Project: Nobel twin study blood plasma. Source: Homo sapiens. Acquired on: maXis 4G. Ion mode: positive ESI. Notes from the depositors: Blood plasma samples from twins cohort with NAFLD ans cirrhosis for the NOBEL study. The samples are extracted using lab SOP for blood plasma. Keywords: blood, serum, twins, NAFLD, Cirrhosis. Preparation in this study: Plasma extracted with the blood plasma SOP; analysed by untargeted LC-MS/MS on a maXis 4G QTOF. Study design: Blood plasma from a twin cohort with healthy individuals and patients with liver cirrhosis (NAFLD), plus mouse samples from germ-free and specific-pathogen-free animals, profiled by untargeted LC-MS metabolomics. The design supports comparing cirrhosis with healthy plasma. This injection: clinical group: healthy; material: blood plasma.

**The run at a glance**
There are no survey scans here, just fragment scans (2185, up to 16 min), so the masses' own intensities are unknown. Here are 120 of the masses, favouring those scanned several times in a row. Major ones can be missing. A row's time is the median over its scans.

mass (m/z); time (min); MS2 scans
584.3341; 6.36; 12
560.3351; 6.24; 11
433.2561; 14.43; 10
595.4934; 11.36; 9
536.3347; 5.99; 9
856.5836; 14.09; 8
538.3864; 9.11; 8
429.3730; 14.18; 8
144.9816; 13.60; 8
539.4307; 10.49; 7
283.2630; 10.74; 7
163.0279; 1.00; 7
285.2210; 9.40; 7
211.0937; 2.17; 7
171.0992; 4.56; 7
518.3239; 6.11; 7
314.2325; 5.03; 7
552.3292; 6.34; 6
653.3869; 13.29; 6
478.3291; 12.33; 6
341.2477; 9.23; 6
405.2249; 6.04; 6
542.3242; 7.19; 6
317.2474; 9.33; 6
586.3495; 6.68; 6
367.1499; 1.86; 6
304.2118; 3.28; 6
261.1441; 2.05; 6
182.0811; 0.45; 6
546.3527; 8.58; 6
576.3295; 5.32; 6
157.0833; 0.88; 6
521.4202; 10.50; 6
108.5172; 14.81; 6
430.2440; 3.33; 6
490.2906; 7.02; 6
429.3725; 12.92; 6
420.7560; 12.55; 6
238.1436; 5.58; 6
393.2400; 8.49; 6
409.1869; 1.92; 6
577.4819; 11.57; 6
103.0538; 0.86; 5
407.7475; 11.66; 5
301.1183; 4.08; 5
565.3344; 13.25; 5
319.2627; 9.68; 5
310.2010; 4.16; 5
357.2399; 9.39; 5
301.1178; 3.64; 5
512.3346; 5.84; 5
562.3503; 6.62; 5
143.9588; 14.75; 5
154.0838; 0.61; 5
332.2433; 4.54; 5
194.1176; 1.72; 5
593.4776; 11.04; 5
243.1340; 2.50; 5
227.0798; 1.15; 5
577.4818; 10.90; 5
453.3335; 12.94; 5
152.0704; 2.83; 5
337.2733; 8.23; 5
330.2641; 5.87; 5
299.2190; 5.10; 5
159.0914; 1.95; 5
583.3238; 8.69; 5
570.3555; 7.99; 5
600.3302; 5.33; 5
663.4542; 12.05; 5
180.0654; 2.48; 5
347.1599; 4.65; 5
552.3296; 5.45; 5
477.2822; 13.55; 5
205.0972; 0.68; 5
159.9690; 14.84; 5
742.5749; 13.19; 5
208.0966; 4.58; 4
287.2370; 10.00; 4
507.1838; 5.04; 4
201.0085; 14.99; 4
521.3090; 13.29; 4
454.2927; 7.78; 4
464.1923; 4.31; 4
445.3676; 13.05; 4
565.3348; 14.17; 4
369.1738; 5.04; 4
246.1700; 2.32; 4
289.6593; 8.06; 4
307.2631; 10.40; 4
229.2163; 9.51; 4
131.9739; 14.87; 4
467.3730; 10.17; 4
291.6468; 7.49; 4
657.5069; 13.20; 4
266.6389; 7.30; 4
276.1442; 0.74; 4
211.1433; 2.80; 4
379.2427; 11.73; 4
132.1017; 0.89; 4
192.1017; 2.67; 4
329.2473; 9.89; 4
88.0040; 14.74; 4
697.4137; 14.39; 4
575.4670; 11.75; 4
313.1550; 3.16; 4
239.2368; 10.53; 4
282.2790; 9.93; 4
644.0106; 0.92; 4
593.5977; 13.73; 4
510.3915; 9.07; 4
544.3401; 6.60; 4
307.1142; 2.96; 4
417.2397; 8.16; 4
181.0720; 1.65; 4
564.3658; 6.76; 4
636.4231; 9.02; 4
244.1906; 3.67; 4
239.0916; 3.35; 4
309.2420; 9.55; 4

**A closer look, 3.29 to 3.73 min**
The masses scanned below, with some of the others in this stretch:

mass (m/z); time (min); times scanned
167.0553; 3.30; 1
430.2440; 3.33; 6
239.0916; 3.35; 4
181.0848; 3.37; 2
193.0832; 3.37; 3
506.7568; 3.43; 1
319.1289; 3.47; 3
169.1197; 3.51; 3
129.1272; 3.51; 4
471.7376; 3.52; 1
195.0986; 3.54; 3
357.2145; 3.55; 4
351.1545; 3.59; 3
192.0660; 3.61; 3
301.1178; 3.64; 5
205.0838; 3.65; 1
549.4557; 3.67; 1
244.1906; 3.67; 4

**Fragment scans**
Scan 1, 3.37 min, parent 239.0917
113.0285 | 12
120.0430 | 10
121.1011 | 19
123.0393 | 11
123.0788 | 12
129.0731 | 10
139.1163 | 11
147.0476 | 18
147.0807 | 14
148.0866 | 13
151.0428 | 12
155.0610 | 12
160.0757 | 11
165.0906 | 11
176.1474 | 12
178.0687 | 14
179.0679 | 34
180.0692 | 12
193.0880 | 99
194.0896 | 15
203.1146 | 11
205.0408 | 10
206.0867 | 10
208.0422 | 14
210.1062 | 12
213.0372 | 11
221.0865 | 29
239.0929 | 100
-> Precursor loses HCl to 203.1146, C2H2O3 to 165.0906. Small ions: 148.0866 C8H10N3+, 121.1011 C9H13+. Formula: undetermined. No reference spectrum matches.

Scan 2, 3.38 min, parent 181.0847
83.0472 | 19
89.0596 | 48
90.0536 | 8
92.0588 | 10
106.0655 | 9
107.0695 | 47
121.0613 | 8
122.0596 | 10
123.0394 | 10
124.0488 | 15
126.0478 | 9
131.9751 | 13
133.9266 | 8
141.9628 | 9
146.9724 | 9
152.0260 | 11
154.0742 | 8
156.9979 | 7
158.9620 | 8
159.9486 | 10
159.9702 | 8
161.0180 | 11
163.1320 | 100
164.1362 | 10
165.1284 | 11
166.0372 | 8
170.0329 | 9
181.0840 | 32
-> Small ions: 122.0596 C7H8NO+, 89.0596 C4H9O2+. Possible markers: 89.0596 (polyethylene glycol unit). Formula: undetermined. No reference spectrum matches.

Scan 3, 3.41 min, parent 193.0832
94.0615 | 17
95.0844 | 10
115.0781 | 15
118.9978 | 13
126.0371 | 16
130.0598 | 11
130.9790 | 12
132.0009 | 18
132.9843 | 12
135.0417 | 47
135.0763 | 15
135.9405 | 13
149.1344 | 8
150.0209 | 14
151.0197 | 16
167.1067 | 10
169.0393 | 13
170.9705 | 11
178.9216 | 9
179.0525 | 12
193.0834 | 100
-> Ion formula C9H14NaO3+; adduct and structure open. This ion alone may not settle the call.

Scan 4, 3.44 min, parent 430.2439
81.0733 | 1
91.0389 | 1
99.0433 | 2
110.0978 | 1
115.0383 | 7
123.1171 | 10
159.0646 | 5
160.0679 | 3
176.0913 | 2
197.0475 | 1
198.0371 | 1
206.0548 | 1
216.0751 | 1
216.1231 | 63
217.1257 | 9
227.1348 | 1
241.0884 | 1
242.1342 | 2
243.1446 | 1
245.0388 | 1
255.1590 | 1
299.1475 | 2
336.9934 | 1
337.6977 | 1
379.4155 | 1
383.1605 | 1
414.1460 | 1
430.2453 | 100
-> Small ions: 159.0646 C7H11O4+, 115.0383 C5H7O3+. Tentative formulas, best first: C21H36NO8+, score 0.28. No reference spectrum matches.

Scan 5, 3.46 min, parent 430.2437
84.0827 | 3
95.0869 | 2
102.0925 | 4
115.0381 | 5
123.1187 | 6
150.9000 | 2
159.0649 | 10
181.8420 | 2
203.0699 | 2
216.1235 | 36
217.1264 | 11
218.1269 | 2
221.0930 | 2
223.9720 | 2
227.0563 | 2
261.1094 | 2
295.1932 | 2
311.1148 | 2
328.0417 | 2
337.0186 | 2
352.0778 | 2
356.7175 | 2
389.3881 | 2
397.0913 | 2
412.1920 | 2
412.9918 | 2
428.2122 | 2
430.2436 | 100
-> Ion formula C21H36NO8+; adduct and structure open. This scan alone may not settle the call.

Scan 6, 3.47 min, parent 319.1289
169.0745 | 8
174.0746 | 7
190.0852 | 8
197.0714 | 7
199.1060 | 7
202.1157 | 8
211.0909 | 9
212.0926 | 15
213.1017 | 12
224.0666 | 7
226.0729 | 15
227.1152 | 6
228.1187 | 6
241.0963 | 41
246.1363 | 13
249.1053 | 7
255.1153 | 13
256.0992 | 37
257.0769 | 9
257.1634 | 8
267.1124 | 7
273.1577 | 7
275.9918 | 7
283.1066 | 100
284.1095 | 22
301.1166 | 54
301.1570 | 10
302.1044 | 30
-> C16H19N2O5+; most likely C16H18N2O5 as [M+H]+. No structure assigned. This scan alone may not settle the call.
Peak formulas, by exact mass: 301.1166 C16H17N2O4+ (H2O lost) | 283.1066 C16H15N2O3+ (2 H2O lost) | 246.1363 C14H18N2O2+• | 241.0963 C14H13N2O2+ (C2H6O3 lost) | 226.0729 C13H10N2O2+• | 213.1017 C13H13N2O+ | 197.0714 C12H9N2O+ | 190.0852 C11H12NO2+
Ranked candidates for C16H18N2O5 [M+H]+: C=CC1=C(C)C(=O)NC1(O)C=C1NC(=O)C(CCC(=O)O)=C1C: 17% | C=CC1=C(C)C(=O)NC1=CC1(O)NC(=O)C(CCC(=O)O)=C1C: 7% | C=CC1=C(C)C(O)(C=C2NC(=O)C(CCC(=O)O)=C2C)NC1=O: 5% | something else: 71%

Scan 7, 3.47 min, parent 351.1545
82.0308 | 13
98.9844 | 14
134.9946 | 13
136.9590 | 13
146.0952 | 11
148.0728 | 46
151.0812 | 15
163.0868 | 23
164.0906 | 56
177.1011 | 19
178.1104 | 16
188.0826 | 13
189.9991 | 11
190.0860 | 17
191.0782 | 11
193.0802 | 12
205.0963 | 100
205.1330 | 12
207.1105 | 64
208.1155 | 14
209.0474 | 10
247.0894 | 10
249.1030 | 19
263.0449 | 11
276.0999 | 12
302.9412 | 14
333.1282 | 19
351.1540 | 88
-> Best ion formula, uncertain: C17H23N2O6+. This scan alone may not settle the call.
Peak formulas, by exact mass: 351.1540 C17H23N2O6+ precursor | 205.1330 C12H17N2O+ | 205.0963 C11H13N2O2+ | 190.0860 C11H12NO2+ | 188.0826 C12H12O2+• | 178.1104 C10H14N2O+• | 177.1011 C10H13N2O+ | 164.0906 C6H14NO4+ | 163.0868 C9H11N2O+ | 146.0952 C10H12N+

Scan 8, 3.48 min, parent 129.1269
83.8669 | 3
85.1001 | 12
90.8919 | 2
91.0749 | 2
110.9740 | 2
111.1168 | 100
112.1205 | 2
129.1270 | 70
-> Best ion formula, uncertain: C8H17O+. This spectrum alone may not be enough to confirm it.
Peak formulas, by exact mass: 129.1270 C8H17O+ precursor | 111.1168 C8H15+ (H2O lost) | 85.1001 C6H13+ (C2H4O lost)

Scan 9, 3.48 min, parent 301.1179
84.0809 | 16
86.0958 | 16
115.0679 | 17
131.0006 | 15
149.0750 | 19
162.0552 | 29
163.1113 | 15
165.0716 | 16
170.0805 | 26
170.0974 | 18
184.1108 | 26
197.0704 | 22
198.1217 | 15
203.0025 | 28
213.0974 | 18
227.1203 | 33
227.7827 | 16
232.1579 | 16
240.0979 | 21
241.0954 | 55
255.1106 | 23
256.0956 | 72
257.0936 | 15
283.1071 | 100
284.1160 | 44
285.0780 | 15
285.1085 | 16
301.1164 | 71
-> Ion formula C16H17N2O4+; adduct and structure open.

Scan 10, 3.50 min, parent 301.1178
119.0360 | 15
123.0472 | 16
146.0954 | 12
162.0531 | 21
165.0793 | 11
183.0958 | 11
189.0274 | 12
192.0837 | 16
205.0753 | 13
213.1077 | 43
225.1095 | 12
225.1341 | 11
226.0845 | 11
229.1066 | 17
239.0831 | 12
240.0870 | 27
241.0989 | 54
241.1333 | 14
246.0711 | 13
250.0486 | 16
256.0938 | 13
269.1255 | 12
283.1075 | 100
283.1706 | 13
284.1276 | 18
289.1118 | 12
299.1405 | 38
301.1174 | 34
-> Best ion formula, uncertain: C16H17N2O4+.

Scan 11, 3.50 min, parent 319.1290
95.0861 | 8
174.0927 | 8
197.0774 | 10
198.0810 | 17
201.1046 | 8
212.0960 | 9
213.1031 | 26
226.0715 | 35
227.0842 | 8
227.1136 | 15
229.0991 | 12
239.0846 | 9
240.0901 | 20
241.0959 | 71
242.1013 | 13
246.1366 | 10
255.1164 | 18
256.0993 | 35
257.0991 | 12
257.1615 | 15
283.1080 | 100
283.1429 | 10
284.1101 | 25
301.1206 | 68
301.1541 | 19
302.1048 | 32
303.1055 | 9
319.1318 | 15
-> Ion formula C16H19N2O5+; adduct and structure open. This scan alone may not settle the call.

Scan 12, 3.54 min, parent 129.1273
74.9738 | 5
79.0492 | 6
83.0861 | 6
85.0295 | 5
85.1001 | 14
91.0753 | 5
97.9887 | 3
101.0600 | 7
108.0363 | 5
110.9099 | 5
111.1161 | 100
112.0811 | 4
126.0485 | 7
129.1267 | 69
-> Best ion formula, uncertain: C8H17O+. This ion alone may not settle the call.
Peak formulas, by exact mass: 129.1267 C8H17O+ precursor | 111.1161 C8H15+ (H2O lost) | 85.1001 C6H13+ (C2H4O lost) | 83.0861 C6H11+ (C2H6O lost)

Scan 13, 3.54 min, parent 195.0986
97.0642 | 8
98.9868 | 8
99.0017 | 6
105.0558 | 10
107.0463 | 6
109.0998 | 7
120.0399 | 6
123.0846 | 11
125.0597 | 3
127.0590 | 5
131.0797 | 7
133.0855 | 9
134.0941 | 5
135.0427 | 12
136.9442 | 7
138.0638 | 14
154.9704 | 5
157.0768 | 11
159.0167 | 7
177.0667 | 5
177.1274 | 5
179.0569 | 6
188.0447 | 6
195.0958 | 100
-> Small ions: 133.0855 C6H13O3+, 125.0597 C7H9O2+, 97.0642 C6H9O+. Possible markers: 133.0855 (polyethylene glycol unit). Formula: undetermined. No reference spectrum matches.

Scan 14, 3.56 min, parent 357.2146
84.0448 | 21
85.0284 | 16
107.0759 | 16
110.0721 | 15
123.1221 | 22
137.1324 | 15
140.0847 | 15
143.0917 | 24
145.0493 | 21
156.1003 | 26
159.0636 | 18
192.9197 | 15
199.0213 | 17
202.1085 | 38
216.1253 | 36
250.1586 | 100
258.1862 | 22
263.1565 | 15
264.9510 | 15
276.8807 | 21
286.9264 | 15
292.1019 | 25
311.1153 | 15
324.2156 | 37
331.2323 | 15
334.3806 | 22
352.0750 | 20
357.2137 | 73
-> Small ions: 145.0493 C6H9O4+, 137.1324 C10H17+, 85.0284 C4H5O2+. Formula: undetermined. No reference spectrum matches.

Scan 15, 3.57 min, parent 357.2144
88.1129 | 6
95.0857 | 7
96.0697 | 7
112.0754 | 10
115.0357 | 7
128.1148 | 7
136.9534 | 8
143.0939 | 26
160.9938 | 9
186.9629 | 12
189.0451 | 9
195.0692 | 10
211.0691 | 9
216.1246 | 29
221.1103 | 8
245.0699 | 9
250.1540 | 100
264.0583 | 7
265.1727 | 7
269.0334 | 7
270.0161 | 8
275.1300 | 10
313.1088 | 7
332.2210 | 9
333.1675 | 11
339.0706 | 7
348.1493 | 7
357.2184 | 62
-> Small ions: 112.0754 C6H10NO+, 95.0857 C7H11+. Formula: undetermined. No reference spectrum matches.

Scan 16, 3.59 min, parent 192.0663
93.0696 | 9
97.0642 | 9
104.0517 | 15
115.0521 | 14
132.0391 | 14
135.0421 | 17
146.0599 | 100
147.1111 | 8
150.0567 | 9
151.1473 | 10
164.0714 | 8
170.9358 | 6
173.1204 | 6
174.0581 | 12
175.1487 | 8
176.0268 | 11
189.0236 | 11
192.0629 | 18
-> Precursor loses CH2O2 to 146.0599. Small ions: 97.0642 C6H9O+, 93.0696 C7H9+. Formula: undetermined. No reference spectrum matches.

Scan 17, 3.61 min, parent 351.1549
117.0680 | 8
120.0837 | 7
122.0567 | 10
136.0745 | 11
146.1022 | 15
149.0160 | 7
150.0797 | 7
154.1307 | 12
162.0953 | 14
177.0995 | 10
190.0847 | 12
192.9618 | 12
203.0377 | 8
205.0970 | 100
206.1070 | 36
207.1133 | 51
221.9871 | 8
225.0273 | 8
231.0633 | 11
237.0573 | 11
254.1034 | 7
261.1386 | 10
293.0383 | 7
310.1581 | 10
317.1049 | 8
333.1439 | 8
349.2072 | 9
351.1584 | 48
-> C17H23N2O6+; most likely C17H22N2O6 as [M+H]+. No structure assigned.
Peak formulas, by exact mass: 333.1439 C17H21N2O5+ (H2O lost) | 207.1133 C11H15N2O2+ | 205.0970 C11H13N2O2+ | 136.0745 C8H10NO+

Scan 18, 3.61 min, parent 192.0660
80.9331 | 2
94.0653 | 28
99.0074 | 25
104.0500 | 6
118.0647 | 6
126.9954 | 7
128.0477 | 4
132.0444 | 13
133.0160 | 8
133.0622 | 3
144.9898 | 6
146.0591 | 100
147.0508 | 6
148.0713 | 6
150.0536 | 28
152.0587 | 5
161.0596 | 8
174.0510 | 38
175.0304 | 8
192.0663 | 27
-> C10H10NO3+; most likely C10H9NO3 as [M+H]+. No structure assigned.
Peak formulas, by exact mass: 192.0663 C10H10NO3+ precursor | 150.0536 C8H8NO2+ (C2H2O lost) | 146.0591 C9H8NO+ (CH2O2 lost) | 132.0444 C8H6NO+ (C2H4O2 lost) | 118.0647 C8H8N+ (C2H2O3 lost) | 104.0500 C7H6N+ (C3H4O3 lost) | 99.0074 C4H3O3+ (C6H7N lost) | 94.0653 C6H8N+ (C4H2O3 lost)

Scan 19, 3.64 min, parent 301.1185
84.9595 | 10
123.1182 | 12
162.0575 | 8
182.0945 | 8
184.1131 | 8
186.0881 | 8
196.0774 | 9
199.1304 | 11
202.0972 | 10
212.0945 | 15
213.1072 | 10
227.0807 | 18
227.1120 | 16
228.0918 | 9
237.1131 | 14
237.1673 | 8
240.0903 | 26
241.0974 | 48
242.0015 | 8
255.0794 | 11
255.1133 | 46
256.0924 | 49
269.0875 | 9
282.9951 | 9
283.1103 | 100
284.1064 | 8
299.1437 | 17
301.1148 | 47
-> Best ion formula, uncertain: C16H17N2O4+.

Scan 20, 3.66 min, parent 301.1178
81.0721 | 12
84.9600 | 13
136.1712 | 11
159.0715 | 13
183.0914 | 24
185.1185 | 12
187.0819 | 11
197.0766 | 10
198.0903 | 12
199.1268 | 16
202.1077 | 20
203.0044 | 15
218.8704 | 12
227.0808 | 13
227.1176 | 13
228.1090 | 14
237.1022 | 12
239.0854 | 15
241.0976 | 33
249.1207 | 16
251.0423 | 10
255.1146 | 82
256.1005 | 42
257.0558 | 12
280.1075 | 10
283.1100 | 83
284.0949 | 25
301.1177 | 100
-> Ion formula C16H17N2O4+; adduct and structure open.

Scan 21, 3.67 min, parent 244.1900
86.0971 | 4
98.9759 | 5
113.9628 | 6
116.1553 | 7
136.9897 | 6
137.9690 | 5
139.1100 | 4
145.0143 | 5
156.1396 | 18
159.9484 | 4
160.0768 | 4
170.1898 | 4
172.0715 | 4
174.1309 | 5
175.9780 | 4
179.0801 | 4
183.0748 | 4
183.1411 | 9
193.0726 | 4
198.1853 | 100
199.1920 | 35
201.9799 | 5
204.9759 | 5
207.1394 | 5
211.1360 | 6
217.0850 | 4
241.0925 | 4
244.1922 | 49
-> Best ion formula, uncertain: C13H26NO3+. Class: Carboxylic acids and derivatives.
Peak formulas, by exact mass: 244.1922 C13H26NO3+ precursor | 198.1853 C12H24NO+ (CH2O2 lost) | 170.1898 C11H24N+ (C2H2O3 lost) | 86.0971 C5H12N+

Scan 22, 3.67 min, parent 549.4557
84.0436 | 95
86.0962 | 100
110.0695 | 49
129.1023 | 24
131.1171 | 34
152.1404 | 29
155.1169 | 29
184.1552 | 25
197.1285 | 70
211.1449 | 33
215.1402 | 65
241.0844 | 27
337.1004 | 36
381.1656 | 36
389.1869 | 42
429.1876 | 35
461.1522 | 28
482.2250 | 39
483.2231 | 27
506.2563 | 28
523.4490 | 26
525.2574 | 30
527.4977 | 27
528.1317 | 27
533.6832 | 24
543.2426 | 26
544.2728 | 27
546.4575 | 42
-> Small ions: 131.1171 C6H15N2O+, 129.1023 C6H13N2O+, 86.0962 C5H12N+. Possible markers: 86.0962 (leucine or isoleucine immonium). Formula: undetermined. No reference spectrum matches.

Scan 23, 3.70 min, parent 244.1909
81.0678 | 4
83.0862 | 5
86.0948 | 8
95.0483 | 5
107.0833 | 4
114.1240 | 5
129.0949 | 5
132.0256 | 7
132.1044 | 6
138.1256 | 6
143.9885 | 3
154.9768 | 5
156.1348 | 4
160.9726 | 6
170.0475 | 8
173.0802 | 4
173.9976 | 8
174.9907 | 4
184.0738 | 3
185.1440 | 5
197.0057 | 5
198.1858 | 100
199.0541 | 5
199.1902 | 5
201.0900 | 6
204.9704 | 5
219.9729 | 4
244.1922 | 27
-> Ion formula C13H26NO3+; adduct and structure open.

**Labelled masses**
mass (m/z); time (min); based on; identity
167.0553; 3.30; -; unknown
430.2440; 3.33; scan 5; probably C21H36NO8+
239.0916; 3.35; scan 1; unknown
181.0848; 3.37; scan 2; unknown
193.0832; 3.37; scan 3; probably C9H14NaO3+
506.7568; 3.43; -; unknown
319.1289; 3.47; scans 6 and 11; probably C16H18N2O5 [M+H]+
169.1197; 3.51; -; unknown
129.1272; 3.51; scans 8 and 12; tentatively C8H17O+
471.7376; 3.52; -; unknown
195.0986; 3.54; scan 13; unknown
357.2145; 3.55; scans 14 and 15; unknown
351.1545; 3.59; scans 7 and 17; probably C17H22N2O6 [M+H]+
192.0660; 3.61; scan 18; probably C10H9NO3 [M+H]+
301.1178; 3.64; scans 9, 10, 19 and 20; probably C16H17N2O4+
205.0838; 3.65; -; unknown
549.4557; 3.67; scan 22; unknown
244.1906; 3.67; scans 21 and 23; tentatively C13H26NO3+